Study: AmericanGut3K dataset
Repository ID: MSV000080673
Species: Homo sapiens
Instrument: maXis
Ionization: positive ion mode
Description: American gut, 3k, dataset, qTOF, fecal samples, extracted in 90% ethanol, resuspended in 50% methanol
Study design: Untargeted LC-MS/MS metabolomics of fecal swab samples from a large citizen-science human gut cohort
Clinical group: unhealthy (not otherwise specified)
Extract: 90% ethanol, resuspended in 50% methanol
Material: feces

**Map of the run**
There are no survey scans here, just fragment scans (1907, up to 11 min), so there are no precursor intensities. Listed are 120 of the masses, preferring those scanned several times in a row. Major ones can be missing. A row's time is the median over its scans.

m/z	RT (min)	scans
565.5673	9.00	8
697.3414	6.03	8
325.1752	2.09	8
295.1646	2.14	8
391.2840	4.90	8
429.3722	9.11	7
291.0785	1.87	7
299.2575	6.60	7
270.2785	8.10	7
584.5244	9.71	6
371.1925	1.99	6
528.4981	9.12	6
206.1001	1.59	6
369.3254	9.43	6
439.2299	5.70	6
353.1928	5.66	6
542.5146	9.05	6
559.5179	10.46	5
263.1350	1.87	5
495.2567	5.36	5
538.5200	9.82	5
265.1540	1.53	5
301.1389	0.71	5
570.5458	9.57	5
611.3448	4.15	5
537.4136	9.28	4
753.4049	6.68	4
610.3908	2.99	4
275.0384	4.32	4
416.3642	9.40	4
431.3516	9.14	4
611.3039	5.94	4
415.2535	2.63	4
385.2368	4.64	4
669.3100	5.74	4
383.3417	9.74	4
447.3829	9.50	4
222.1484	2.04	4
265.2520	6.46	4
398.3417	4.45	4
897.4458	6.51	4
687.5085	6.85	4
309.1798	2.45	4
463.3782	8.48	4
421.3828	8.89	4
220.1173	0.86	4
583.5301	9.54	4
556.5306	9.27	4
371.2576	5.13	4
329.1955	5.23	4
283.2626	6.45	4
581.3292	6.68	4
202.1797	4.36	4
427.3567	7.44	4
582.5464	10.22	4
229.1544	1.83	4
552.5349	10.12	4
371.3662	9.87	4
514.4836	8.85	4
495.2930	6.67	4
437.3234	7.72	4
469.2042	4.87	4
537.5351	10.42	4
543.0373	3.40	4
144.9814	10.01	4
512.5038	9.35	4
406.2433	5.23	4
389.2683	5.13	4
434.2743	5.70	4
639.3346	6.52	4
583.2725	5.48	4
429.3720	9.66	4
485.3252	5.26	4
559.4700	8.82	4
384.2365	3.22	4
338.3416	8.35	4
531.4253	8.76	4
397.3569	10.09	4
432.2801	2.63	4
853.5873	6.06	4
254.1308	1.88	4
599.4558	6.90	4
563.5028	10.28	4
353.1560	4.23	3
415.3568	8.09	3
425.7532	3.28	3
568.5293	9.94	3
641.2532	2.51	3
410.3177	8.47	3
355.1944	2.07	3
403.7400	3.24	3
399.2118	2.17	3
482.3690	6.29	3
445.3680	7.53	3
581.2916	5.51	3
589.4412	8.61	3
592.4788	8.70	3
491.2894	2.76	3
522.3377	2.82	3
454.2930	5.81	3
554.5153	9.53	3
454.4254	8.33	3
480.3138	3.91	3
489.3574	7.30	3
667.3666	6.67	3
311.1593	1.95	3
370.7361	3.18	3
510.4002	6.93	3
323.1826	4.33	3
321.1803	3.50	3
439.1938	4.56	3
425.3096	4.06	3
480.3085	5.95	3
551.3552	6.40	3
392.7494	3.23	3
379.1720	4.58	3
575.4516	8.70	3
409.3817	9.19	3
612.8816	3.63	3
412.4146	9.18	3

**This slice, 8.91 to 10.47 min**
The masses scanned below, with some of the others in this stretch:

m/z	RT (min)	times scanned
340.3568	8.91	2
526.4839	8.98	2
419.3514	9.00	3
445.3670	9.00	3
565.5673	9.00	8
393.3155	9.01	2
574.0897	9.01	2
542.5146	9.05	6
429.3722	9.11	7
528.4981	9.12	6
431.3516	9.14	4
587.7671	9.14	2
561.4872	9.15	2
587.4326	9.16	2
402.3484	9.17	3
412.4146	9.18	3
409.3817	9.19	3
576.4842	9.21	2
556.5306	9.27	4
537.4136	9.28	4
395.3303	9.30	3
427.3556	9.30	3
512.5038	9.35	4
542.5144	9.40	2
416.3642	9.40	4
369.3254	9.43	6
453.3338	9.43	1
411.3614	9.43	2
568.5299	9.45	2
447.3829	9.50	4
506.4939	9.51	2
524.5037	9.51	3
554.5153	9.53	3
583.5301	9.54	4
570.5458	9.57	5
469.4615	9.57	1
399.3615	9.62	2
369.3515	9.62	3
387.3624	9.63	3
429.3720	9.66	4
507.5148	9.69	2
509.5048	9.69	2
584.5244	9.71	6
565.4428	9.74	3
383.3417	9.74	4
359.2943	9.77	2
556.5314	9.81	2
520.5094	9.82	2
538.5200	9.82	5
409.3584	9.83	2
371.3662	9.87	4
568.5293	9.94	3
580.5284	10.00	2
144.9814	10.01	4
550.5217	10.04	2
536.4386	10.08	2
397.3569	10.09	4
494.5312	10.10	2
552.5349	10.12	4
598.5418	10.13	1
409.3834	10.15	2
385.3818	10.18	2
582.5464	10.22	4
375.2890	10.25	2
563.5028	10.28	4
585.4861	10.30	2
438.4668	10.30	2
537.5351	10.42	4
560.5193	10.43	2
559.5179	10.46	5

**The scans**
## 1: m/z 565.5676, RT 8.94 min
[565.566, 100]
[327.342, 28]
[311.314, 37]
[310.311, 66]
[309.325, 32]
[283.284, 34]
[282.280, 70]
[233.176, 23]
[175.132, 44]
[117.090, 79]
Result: Likely N-[2-(hexadecanoylamino)ethyl]octadecanamide, CCCCCCCCCCCCCCCCCC(=O)NCCNC(=O)CCCCCCCCCCCCCCC or a close isomer (C36H72N2O2, [M+H]+).
Peak formulas, by exact mass: 117.090 C6H13O2+; 282.280 C18H36NO+; 309.325 C20H41N2+; 310.311 C20H40NO+; 565.566 C36H73N2O2+ (precursor)

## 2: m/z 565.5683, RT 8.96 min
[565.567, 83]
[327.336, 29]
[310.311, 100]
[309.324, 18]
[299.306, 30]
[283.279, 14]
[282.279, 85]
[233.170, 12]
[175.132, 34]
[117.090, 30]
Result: Likely N-[2-(hexadecanoylamino)ethyl]octadecanamide, CCCCCCCCCCCCCCCCCC(=O)NCCNC(=O)CCCCCCCCCCCCCCC or a close isomer (C36H72N2O2, [M+H]+). Likely class: Fatty Acyls.
Peak formulas, by exact mass: 117.090 C6H13O2+; 282.279 C18H36NO+; 299.306 C18H39N2O+; 309.324 C20H41N2+; 310.311 C20H40NO+; 327.336 C20H43N2O+; 565.567 C36H73N2O2+ (precursor)

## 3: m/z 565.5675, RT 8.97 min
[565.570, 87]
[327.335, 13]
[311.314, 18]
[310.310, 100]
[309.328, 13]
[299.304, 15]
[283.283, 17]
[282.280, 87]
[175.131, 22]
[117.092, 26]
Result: Likely N-[2-(hexadecanoylamino)ethyl]octadecanamide, CCCCCCCCCCCCCCCCCC(=O)NCCNC(=O)CCCCCCCCCCCCCCC or a close isomer (C36H72N2O2, [M+H]+). Likely class: Fatty Acyls.
Peak formulas, by exact mass: 117.092 C6H13O2+; 282.280 C18H36NO+; 299.304 C18H39N2O+; 310.310 C20H40NO+; 327.335 C20H43N2O+; 565.570 C36H73N2O2+ (precursor)

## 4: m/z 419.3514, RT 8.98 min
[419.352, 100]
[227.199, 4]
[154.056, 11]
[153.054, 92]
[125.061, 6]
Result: Likely formula C27H46O3 ([M+H]+, ion C27H47O3+). This scan alone may not settle the call.
Peak formulas, by exact mass: 153.054 C8H9O3+; 227.199 C14H27O2+; 419.352 C27H47O3+ (precursor)

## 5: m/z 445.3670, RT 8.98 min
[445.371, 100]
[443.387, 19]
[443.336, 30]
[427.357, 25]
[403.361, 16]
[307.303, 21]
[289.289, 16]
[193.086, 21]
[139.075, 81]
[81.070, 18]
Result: Precursor loses H2O to 427.357. Small ions: 81.070 C6H9+.

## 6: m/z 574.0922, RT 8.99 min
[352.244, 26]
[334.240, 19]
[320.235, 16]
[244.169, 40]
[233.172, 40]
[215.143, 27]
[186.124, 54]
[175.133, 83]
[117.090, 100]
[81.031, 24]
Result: Unassigned.

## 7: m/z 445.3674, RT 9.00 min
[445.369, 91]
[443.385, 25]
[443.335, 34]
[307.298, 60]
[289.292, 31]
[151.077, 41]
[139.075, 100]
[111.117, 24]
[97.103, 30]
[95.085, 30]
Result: Ion formula probably C29H49O3+.

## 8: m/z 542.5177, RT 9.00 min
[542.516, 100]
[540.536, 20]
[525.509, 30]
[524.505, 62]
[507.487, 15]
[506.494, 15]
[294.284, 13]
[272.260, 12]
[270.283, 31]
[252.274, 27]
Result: Ion formula probably C33H68NO4+. This scan alone may not settle the call.

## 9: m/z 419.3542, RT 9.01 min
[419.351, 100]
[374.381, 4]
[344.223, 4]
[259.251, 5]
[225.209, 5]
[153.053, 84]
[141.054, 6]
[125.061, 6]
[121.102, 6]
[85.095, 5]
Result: Ion formula probably C27H47O3+. This scan alone may not settle the call.

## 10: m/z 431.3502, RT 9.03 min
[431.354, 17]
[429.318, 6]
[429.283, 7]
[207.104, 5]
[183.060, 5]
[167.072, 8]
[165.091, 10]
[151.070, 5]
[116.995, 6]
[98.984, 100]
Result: Ion formula probably C28H47O3+. This scan alone may not settle the call. Some main peaks are unassigned, so the spectrum may be mixed.

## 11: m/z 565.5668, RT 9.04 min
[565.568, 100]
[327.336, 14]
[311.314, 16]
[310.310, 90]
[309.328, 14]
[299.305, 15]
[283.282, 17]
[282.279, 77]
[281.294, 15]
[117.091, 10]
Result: Likely N-[2-(hexadecanoylamino)ethyl]octadecanamide, CCCCCCCCCCCCCCCCCC(=O)NCCNC(=O)CCCCCCCCCCCCCCC or a close isomer (C36H72N2O2, [M+H]+). Likely class: Fatty Acyls.
Peak formulas, by exact mass: 117.091 C6H13O2+; 281.294 C18H37N2+; 282.279 C18H36NO+; 299.305 C18H39N2O+; 309.328 C20H41N2+; 310.310 C20H40NO+; 327.336 C20H43N2O+; 565.568 C36H73N2O2+ (precursor)

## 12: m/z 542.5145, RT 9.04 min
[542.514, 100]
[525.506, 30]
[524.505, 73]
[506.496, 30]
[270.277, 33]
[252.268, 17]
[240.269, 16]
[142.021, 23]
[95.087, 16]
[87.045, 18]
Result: Ion formula probably C33H68NO4+. This scan alone may not settle the call.

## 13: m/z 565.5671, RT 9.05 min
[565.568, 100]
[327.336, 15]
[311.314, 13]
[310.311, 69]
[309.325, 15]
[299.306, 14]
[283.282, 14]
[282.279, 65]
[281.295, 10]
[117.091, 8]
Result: Likely N-[2-(hexadecanoylamino)ethyl]octadecanamide, CCCCCCCCCCCCCCCCCC(=O)NCCNC(=O)CCCCCCCCCCCCCCC or a close isomer (C36H72N2O2, [M+H]+). Likely class: Fatty Acyls.
Peak formulas, by exact mass: 117.091 C6H13O2+; 281.295 C18H37N2+; 282.279 C18H36NO+; 299.306 C18H39N2O+; 309.325 C20H41N2+; 310.311 C20H40NO+; 327.336 C20H43N2O+; 565.568 C36H73N2O2+ (precursor)

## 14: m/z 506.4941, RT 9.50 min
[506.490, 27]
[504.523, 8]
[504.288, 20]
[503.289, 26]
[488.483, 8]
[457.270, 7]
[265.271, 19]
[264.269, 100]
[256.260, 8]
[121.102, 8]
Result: Ion formula C33H64NO2+; adduct and structure open. Likely class: Sphingolipids.
Peak formulas, by exact mass: 121.102 C9H13+; 264.269 C18H34N+; 488.483 C33H62NO+ (H2O lost); 506.490 C33H64NO2+ (precursor)

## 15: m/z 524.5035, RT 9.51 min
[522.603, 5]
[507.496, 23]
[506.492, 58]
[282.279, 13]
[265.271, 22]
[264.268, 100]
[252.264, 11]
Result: ceramide; Cer 18:1;O2/15:0; C33H65NO3; [M+H]+.
Peak formulas, by exact mass: 264.268 C18H34N+; 282.279 C18H36NO+; 506.492 C33H64NO2+ (H2O lost)

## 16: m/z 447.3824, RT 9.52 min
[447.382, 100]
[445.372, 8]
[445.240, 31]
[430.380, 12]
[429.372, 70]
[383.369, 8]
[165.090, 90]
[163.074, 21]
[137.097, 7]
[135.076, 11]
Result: Likely formula C29H50O3 ([M+H]+, ion C29H51O3+). Likely class: Prenol lipids.
Ranked candidates for C29H50O3 [M+H]+: Tocopherylquinone, CC1=C(C)C(=O)C(CCC(C)(O)CCCC(C)CCCC(C)CCCC(C)C)=C(C)C1=O (49%); CC1=C(C)C2(O)OC(C)(CCCC(C)CCCC(C)CCCC(C)C)CCC2=C(C)C1=O (8%); Cc1c(O)c(C)c2c(c1CO)OC(C)(CCCC(C)CCCC(C)CCCC(C)C)CC2 (7%); CC1=C(C)C(=O)C2(CCC(C)CCCC(C)CCCC(C)CCCC(C)C)OC2(C)C1=O (4%); CC1=C(C)C2=C(CCC(C)(CCCC(C)CCCC(C)CCCC(C)C)O2)C(C)(O)C1=O (3%); something else (29%)
Peak formulas, by exact mass: 163.074 C10H11O2+; 165.090 C10H13O2+; 429.372 C29H49O2+ (H2O lost); 430.380 C29H50O2+•; 447.382 C29H51O3+ (precursor)

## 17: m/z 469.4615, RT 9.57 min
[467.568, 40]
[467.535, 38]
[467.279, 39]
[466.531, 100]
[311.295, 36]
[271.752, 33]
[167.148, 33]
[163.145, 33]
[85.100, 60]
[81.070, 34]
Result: Ion formula probably C30H61O3+. Some main peaks are unassigned, so the spectrum may be mixed.

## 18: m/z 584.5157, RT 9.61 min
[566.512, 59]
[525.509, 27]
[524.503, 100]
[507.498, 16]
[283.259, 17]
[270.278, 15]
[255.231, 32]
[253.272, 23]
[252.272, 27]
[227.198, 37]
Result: Unassigned.

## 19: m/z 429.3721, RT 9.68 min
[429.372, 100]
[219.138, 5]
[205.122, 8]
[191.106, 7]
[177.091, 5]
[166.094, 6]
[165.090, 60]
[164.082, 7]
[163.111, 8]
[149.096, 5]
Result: Ion formula C29H49O2+; adduct and structure open.
Ranked candidates: Cc1c(C)c2c(c(C)c1O)C=CC(C)(CCCC(C)CCCC(C)CCCC(C)C)O2 as [M+H]+ (12%); Tocopherylquinone, CC1=C(C)C(=O)C(CCC(C)(O)CCCC(C)CCCC(C)CCCC(C)C)=C(C)C1=O as [M+H-H2O]+ (9%); Cc1c(C)c2c(c(C)c1O)CCC(C)(CCCC(C)CCCC(C)CCCC(C)(C)O)O2 as [M+H-H2O]+ (4%); 13-hydroxy-alpha-tocopherol, Cc1c(C)c2c(c(C)c1O)CCC(C)(CCCC(C)CCCC(C)CCCC(C)CO)O2 as [M+H-H2O]+ (3%); something else (72%)
Peak formulas, by exact mass: 149.096 C10H13O+; 163.111 C11H15O+; 164.082 C10H12O2+•; 165.090 C10H13O2+; 177.091 C11H13O2+; 191.106 C12H15O2+; 205.122 C13H17O2+; 219.138 C14H19O2+; 429.372 C29H49O2+ (precursor)

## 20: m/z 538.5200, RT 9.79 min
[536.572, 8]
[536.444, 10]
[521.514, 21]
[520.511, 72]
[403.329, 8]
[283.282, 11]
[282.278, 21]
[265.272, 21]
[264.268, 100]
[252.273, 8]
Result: ceramide; Cer 18:1;O2/16:0; C34H67NO3; [M+H]+. Double-bond positions are not determined.
Peak formulas, by exact mass: 264.268 C18H34N+; 282.278 C18H36NO+

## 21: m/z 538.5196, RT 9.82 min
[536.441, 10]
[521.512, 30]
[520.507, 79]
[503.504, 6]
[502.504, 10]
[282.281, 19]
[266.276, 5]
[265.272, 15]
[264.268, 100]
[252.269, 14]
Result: Level 3: Cer 18:1;O2/16:0 | C34H67NO3 | [M+H]+. Double-bond positions are not determined.
Peak formulas, by exact mass: 252.269 C17H34N+; 264.268 C18H34N+; 520.507 C34H66NO2+ (H2O lost)

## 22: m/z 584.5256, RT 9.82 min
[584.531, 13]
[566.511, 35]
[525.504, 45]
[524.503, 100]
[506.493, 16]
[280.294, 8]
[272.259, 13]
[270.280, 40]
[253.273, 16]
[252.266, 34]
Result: Likely formula C35H69NO5 ([M+H]+, ion C35H70NO5+).
Peak formulas, by exact mass: 270.280 C17H36NO+; 272.259 C16H34NO2+; 506.493 C33H64NO2+ (C2H6O3 lost); 524.503 C33H66NO3+ (C2H4O2 lost); 566.511 C35H68NO4+ (H2O lost)

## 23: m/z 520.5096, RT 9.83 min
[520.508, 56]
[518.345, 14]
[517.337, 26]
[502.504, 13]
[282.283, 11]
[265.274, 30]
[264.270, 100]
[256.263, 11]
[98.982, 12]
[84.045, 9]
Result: Comes out with scan 20, and the two masses fit one molecule, C34H67NO3, as [M+H]+ there and [M+H-H2O]+ here. That would make the ion C34H66NO2+.
Peak formulas, by exact mass: 84.045 C4H6NO+; 256.263 C16H34NO+; 264.270 C18H34N+; 520.508 C34H66NO2+ (precursor)

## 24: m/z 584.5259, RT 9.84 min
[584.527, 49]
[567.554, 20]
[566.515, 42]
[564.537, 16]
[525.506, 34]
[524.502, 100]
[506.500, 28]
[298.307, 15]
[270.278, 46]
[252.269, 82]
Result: Likely formula C35H69NO5 ([M+H]+, ion C35H70NO5+).
Peak formulas, by exact mass: 252.269 C17H34N+; 270.278 C17H36NO+; 524.502 C33H66NO3+ (C2H4O2 lost); 566.515 C35H68NO4+ (H2O lost); 584.527 C35H70NO5+ (precursor)

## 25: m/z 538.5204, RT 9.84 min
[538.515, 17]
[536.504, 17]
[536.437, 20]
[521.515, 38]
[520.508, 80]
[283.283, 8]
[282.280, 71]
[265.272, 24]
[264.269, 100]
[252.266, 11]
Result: Level 3: Cer 18:1;O2/16:0 | C34H67NO3 | [M+H]+.
Peak formulas, by exact mass: 264.269 C18H34N+; 282.280 C18H36NO+; 520.508 C34H66NO2+ (H2O lost); 538.515 C34H68NO3+ (precursor)

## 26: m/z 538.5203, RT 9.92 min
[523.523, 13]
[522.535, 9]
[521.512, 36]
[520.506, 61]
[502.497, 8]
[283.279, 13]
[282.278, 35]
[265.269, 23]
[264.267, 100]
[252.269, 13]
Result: [M+H]+ of Cer 18:1;O2/16:0, C34H67NO3 (rule-based lipid annotation).
Peak formulas, by exact mass: 252.269 C17H34N+; 264.267 C18H34N+; 282.278 C18H36NO+; 502.497 C34H64NO+ (2 H2O lost); 520.506 C34H66NO2+ (H2O lost)

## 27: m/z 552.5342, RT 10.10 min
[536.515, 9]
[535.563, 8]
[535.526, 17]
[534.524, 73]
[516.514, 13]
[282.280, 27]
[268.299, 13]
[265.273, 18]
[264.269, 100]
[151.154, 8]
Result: Level 3: Cer 18:1;O2/17:0 | C35H69NO3 | [M+H]+. Double-bond positions are not determined.
Peak formulas, by exact mass: 264.269 C18H34N+; 268.299 C18H38N+; 282.280 C18H36NO+; 516.514 C35H66NO+ (2 H2O lost); 534.524 C35H68NO2+ (H2O lost)

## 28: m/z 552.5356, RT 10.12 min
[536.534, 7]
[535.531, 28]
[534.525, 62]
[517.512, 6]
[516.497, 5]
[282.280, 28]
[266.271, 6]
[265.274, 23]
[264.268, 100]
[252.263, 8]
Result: [M+H]+ of Cer 18:1;O2/17:0, C35H69NO3 (rule-based lipid annotation). Double-bond positions are not determined.
Peak formulas, by exact mass: 264.268 C18H34N+; 534.525 C35H68NO2+ (H2O lost)

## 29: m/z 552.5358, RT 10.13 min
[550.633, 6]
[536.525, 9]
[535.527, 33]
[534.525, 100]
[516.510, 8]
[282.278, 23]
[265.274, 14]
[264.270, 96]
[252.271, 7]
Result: Cer 18:1;O2/17:0, C35H69NO3, [M+H]+; ceramide by its class-specific fragments.
Peak formulas, by exact mass: 282.278 C18H36NO+; 516.510 C35H66NO+ (2 H2O lost); 534.525 C35H68NO2+ (H2O lost)

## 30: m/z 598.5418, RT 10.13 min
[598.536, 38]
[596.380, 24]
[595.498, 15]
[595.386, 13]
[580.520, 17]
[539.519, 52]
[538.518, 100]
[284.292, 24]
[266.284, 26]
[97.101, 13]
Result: Ion formula probably C36H72NO5+.
Peak formulas, by exact mass: 97.101 C7H13+; 266.284 C18H36N+; 538.518 C34H68NO3+ (C2H4O2 lost); 598.536 C36H72NO5+ (precursor)

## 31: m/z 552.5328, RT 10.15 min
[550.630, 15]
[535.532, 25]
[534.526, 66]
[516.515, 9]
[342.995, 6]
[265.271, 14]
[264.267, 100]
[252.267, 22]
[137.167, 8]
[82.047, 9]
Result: Level 3: Cer 18:1;O2/17:0 | C35H69NO3 | [M+H]+.
Peak formulas, by exact mass: 252.267 C17H34N+; 264.267 C18H34N+; 516.515 C35H66NO+ (2 H2O lost); 534.526 C35H68NO2+ (H2O lost)

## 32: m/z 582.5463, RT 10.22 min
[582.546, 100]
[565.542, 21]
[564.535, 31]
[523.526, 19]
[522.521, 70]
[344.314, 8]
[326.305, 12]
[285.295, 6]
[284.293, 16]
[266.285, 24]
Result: Likely formula C36H71NO4 ([M+H]+, ion C36H72NO4+).
Ranked candidates for C36H71NO4 [M+H]+: CCCCCCCCCCCCCCCC(=O)NC(COC(C)=O)C(O)CCCCCCCCCCCCCCC (in silico) (19%); [(2S,3R)-3-hydroxy-2-(octadecanoylamino)hexadecyl] acetate, CCCCCCCCCCCCCCCCCC(=O)NC(COC(C)=O)C(O)CCCCCCCCCCCCC (7%); CCCCCCCCCCCCCCCCCC(=O)NC(CO)C(CCCCCCCCCCCCC)OC(C)=O (5%); something else (69%)
Peak formulas, by exact mass: 266.285 C18H36N+; 284.293 C18H38NO+; 326.305 C20H40NO2+; 344.314 C20H42NO3+; 522.521 C34H68NO2+ (C2H4O2 lost); 564.535 C36H70NO3+ (H2O lost); 582.546 C36H72NO4+ (precursor)

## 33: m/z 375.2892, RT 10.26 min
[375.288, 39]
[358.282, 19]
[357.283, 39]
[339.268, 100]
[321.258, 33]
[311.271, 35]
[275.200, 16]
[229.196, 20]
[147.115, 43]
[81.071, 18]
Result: Ion formula C24H39O3+; adduct and structure open. Likely class: Steroids and steroid derivatives.
Peak formulas, by exact mass: 229.196 C17H25+; 275.200 C18H27O2+; 311.271 C23H35+ (CH2O2 + H2O lost); 321.258 C24H33+ (3 H2O lost); 339.268 C24H35O+ (2 H2O lost); 375.288 C24H39O3+ (precursor)

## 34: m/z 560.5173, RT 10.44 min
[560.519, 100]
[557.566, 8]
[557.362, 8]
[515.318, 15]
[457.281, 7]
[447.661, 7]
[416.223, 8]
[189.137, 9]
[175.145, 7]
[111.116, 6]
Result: Small ions: 111.116 C8H15+.

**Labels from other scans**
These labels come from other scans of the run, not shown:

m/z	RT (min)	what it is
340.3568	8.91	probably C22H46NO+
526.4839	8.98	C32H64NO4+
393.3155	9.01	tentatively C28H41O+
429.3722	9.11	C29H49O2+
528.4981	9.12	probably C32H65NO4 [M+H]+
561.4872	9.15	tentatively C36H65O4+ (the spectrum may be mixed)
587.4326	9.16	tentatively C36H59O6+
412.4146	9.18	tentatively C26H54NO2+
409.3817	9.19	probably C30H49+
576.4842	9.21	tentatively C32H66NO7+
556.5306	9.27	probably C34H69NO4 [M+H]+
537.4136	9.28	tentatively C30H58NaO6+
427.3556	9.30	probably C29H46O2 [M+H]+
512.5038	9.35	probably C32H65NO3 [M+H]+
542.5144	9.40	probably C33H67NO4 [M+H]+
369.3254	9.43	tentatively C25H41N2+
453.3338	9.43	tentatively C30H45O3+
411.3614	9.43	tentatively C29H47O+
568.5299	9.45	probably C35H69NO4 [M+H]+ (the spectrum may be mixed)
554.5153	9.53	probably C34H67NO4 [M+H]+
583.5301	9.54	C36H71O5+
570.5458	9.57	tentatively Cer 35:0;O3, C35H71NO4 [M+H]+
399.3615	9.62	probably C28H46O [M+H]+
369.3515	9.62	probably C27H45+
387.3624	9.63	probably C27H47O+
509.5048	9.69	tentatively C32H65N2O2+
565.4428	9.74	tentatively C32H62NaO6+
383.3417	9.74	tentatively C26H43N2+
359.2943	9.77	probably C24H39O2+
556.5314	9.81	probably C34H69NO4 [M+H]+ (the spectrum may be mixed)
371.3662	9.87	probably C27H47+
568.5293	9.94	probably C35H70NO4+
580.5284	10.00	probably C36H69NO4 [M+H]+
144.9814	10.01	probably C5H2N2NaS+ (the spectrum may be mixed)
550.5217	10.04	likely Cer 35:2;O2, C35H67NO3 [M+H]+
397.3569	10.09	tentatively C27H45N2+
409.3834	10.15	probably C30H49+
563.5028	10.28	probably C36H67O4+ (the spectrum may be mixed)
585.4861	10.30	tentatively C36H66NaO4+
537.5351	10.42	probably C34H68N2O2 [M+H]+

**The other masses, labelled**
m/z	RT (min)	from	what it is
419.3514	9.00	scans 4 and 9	probably C27H46O3 [M+H]+
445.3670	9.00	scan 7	tentatively C29H49O3+
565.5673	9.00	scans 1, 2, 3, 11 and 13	likely N-[2-(hexadecanoylamino)ethyl]octadecanamide or an isomer, C36H72N2O2 [M+H]+, usually a lab contaminant
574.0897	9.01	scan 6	no label
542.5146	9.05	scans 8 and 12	tentatively C33H68NO4+
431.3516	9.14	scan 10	tentatively C28H47O3+ (the spectrum may be mixed)
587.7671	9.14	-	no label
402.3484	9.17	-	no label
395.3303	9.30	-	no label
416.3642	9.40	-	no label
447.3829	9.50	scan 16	probably C29H50O3 [M+H]+
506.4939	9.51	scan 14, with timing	probably [M+H-H2O]+ of the molecule that gives 524.5037 (Cer 18:1;O2/15:0)
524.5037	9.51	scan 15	Cer 18:1;O2/15:0, C33H65NO3 [M+H]+
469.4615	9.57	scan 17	tentatively C30H61O3+ (the spectrum may be mixed)
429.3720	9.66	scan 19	C29H49O2+
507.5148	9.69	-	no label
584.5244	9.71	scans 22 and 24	probably C35H69NO5 [M+H]+
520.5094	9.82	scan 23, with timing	probably [M+H-H2O]+ of the molecule that gives 538.5200 (Cer 18:1;O2/16:0)
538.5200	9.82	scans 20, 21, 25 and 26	Cer 18:1;O2/16:0, C34H67NO3 [M+H]+
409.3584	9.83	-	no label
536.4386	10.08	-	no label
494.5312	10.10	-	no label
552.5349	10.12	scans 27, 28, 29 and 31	Cer 18:1;O2/17:0, C35H69NO3 [M+H]+
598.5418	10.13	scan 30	tentatively C36H72NO5+
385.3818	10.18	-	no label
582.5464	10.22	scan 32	probably C36H71NO4 [M+H]+
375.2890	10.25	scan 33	C24H39O3+
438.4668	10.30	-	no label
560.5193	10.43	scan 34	no label
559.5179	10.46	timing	probably [M+Na]+ of the molecule that gives 537.5351 (C34H68N2O2)

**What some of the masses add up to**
- At 9.51 min, 2 masses probably come from one molecule, Cer 18:1;O2/15:0 (C33H65NO3): 524.5037 [M+H]+ and 506.4939 [M+H-H2O]+.
- At 9.82 min, 2 masses probably come from one molecule, Cer 18:1;O2/16:0 (C34H67NO3): 538.5200 [M+H]+ and 520.5094 [M+H-H2O]+.
- At 10.42 min, 2 masses probably come from one molecule, C34H68N2O2: 537.5351 [M+H]+ and 559.5179 [M+Na]+.